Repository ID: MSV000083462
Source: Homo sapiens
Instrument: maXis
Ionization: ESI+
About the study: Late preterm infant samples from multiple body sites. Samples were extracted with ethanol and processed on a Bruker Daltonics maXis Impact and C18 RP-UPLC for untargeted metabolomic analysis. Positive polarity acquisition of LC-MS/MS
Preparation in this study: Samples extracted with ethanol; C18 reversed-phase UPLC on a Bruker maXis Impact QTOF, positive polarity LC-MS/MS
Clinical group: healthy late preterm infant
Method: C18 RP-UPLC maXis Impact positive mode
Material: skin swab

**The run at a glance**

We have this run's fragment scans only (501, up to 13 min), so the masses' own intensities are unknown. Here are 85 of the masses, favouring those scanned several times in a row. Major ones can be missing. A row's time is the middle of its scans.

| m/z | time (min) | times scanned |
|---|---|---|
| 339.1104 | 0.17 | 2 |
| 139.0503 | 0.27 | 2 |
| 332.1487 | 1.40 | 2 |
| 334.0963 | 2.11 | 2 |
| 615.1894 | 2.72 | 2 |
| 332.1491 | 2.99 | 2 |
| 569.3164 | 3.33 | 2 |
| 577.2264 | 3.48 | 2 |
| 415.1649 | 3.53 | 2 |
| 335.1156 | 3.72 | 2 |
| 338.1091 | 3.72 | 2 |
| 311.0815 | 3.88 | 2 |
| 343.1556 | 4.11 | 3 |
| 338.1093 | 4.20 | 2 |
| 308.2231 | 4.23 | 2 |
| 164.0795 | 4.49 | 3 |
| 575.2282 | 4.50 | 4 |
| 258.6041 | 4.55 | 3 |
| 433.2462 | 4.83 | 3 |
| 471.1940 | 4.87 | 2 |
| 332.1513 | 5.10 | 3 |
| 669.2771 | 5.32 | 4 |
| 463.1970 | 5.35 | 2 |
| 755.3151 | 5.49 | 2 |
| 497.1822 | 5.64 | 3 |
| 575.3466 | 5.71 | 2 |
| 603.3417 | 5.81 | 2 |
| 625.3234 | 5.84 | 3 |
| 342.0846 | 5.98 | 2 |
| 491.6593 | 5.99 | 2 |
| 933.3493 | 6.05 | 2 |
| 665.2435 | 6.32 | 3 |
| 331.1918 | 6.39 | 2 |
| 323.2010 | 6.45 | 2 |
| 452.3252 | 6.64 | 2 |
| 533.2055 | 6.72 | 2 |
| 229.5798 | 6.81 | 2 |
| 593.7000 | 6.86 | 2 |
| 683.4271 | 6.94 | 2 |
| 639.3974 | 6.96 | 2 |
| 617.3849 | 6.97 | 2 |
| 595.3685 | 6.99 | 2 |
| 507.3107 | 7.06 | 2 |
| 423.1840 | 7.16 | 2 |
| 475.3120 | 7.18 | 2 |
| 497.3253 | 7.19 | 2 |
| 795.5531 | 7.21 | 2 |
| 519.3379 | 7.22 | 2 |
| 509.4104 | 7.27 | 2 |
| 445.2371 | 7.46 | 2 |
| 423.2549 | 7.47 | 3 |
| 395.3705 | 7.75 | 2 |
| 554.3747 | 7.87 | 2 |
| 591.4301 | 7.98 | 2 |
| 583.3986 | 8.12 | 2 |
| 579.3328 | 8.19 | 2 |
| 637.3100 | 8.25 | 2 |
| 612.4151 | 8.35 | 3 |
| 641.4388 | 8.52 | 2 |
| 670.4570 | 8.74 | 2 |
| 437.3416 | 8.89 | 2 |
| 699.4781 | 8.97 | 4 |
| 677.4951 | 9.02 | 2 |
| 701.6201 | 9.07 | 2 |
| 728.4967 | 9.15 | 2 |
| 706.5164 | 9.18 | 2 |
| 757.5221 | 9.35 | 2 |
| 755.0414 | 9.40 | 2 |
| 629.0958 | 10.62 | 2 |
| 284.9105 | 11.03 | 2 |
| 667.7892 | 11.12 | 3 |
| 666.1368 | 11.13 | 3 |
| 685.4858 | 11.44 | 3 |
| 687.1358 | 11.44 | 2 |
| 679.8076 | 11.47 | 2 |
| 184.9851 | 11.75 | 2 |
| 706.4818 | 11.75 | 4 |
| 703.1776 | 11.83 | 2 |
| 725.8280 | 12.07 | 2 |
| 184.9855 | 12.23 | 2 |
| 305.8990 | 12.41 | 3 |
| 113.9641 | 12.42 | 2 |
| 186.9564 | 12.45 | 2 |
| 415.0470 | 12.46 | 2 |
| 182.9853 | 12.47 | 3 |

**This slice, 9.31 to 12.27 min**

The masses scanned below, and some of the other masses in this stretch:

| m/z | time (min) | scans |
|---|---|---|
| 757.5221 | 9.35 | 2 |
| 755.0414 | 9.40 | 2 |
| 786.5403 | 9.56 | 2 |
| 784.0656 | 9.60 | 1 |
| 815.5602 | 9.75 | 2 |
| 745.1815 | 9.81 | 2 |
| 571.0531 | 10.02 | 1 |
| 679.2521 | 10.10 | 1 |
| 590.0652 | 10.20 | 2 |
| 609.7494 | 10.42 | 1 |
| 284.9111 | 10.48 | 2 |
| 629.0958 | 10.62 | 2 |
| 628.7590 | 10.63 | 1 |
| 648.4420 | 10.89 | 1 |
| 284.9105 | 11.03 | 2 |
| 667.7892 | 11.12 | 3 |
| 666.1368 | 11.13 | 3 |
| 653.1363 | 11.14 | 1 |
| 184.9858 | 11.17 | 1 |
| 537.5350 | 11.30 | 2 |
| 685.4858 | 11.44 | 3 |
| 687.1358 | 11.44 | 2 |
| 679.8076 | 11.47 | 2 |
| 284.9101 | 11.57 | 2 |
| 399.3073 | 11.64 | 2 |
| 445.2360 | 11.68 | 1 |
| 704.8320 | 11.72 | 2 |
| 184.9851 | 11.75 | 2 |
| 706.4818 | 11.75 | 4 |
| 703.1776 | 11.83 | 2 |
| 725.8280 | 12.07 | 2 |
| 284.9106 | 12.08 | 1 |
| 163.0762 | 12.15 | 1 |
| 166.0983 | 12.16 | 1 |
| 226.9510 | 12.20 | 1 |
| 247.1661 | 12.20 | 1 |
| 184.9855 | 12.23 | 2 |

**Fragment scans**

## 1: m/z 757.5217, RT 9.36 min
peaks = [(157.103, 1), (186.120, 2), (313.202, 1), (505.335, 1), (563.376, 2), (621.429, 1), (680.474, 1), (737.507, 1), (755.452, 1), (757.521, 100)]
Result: Best ion formula, uncertain: C43H75NaO7P+. Another ion of the same compound would help confirm this.

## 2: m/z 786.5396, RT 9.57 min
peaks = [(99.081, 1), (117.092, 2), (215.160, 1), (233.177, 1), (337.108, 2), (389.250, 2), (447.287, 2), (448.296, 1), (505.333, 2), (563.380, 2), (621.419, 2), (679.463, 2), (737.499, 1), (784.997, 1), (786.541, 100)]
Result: Probably PC O-36:6, C44H78NO7P, as [M+Na]+. Another ion of the same compound would help confirm this.
Fragment ions:
- 99.081 C6H11O+
- 117.092 C6H13O2+
- 233.177 C12H25O4+
- 786.541 C44H78NNaO7P+ precursor

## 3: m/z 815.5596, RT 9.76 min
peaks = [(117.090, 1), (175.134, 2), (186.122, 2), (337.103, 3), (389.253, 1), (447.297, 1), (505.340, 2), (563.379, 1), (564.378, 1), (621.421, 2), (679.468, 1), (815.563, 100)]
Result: Best ion formula, uncertain: C46H81NaO8P+. Another ion of the same compound would help confirm this.
Fragment ions:
- 117.090 C6H13O2+
- 175.134 C9H19O3+
- 563.379 C31H57NaO5P+
- 815.563 C46H81NaO8P+ precursor

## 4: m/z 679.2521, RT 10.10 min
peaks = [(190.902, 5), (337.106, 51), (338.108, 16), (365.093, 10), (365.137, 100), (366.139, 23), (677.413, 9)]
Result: Candidate ion formulas, none certain: C40H39O10+ 0.25; C38H40NaO10+ 0.11; C29H43O18+ 0.09.

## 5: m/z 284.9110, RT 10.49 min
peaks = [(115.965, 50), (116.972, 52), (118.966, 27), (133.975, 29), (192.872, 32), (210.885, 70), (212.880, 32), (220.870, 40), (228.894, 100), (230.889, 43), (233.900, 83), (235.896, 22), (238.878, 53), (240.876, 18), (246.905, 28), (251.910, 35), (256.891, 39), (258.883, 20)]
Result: Likely inorganic or metal-containing ion.

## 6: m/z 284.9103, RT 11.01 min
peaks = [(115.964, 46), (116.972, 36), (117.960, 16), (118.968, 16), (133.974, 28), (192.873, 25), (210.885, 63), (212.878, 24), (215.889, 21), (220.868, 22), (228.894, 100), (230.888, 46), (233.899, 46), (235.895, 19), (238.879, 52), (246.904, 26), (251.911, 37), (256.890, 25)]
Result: Likely inorganic or metal-containing ion.

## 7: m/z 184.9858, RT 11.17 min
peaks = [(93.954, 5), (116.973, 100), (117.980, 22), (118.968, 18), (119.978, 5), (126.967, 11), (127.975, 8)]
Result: Likely inorganic or metal-containing ion.

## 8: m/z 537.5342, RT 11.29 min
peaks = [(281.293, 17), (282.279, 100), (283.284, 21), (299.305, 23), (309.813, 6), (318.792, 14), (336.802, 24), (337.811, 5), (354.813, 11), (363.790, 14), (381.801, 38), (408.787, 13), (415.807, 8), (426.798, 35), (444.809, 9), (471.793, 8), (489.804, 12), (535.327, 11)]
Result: [M+H]+ of C34H68N2O2; a weak lead is N-[2-(hexadecanoylamino)ethyl]hexadecanamide, CCCCCCCCCCCCCCCC(=O)NCCNC(=O)CCCCCCCCCCCCCCC or something close to it. Some main peaks are unassigned, so the spectrum may be mixed.

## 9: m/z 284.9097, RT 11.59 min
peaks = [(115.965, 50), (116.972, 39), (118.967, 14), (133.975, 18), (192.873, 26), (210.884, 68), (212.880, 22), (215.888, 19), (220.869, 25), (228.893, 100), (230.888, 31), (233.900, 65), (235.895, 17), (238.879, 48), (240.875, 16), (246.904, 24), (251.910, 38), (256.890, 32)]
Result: Likely inorganic or metal-containing ion.

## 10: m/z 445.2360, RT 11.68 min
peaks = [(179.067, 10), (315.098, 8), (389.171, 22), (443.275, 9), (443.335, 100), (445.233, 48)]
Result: Best ion formula, uncertain: C20H39NaO7P+. A better scan would help confirm this.

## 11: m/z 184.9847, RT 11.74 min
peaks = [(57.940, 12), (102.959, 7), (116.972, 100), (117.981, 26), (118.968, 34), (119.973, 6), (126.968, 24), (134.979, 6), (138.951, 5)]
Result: Likely inorganic or metal-containing ion.

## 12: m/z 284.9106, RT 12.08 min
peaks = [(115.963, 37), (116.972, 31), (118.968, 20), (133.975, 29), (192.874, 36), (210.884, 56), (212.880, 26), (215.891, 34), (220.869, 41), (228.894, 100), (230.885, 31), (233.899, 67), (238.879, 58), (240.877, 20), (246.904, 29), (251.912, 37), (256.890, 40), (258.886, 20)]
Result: Likely inorganic or metal-containing ion.

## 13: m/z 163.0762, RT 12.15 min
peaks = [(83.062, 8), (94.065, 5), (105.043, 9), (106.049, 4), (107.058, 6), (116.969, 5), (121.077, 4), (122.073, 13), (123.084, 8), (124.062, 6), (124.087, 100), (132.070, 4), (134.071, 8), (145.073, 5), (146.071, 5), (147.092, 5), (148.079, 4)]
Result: Best ion formula, uncertain: C10H11O2+. Some main peaks are unassigned, so the spectrum may be mixed.

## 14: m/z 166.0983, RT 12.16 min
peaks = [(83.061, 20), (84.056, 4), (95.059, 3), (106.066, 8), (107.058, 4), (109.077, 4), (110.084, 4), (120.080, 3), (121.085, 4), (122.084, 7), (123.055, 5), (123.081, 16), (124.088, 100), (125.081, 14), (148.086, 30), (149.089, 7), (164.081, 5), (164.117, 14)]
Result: C8H12N3O+; most likely C8H11N3O as [M+H]+. No structure assigned. A better scan would help confirm this.
Fragment ions:
- 83.061 C4H7N2+ (loss of C4H5NO)
- 84.056 C3H6N3+ (loss of C5H6O)
- 106.066 C7H8N+ (loss of CH4N2O)
- 109.077 C6H9N2+ (loss of C2H3NO)
- 123.055 C6H7N2O+ (loss of C2H5N)
- 124.088 C6H10N3+ (loss of C2H2O)
- 148.086 C8H10N3+ (loss of H2O)
Possible structures for C8H11N3O [M+H]+ (probability):
- 7% N-(2,5-dimethylpyrimidin-4-yl)acetamide, CC(=O)Nc1nc(C)ncc1C (in silico)
- 3% CC(=O)Nc1cnc(C)nc1C (in silico)
- 3% CC(=O)Nc1nc(C)cnc1C (in silico)
- 87% something else

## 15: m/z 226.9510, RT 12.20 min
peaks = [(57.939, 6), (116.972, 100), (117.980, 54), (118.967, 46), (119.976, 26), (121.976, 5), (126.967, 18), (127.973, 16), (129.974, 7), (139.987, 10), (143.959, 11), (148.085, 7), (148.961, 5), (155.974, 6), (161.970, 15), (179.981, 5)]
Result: Likely salt cluster ion.

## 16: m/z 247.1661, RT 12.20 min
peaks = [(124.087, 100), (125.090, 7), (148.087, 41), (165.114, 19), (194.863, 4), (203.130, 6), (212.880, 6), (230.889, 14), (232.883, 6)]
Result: Best ion formula, uncertain: C12H19N6+.
Fragment ions:
- 124.087 C6H10N3+
- 148.087 C8H10N3+ (loss of C4H9N3)
- 165.114 C8H13N4+ (loss of C4H6N2)
- 203.130 C11H15N4+ (loss of CH4N2)

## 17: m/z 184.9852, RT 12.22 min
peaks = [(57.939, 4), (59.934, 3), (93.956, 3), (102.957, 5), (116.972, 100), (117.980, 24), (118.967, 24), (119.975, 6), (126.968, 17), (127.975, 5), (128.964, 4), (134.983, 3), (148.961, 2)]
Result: Likely inorganic or metal-containing ion.

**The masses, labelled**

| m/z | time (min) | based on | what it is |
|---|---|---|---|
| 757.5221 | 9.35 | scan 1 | tentatively C43H75NaO7P+ |
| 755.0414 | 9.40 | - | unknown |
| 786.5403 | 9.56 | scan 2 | likely PC O-36:6, C44H78NO7P [M+Na]+ |
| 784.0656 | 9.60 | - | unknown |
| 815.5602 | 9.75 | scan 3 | tentatively C46H81NaO8P+ |
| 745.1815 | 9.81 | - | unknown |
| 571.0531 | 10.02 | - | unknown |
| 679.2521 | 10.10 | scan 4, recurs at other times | unknown (perhaps background, or a peak's tail) |
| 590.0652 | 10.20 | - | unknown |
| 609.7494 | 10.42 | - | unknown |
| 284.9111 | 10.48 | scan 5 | probably an inorganic or metal-containing ion |
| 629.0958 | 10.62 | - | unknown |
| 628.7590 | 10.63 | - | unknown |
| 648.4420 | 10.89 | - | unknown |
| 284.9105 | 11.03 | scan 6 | probably an inorganic or metal-containing ion |
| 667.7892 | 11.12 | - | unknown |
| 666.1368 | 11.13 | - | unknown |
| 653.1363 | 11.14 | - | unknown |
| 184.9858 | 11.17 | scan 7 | probably an inorganic or metal-containing ion |
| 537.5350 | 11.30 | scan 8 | tentatively N-[2-(hexadecanoylamino)ethyl]hexadecanamide or an isomer, C34H68N2O2 [M+H]+ (the spectrum may be mixed), usually a lab contaminant |
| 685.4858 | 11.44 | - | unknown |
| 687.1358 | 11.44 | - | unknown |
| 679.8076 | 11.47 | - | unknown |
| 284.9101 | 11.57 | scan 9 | probably an inorganic or metal-containing ion |
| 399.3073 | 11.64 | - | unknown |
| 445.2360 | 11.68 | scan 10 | tentatively C20H39NaO7P+ |
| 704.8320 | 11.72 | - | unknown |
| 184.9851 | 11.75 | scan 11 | probably an inorganic or metal-containing ion |
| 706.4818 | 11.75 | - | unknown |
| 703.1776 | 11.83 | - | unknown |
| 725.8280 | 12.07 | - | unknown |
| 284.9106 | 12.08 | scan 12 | probably an inorganic or metal-containing ion |
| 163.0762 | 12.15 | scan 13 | tentatively C10H11O2+ (the spectrum may be mixed) |
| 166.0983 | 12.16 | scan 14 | probably C8H11N3O [M+H]+ |
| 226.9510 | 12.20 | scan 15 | probably a salt cluster ion |
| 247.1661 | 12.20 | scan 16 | tentatively C12H19N6+ |
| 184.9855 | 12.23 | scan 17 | probably an inorganic or metal-containing ion |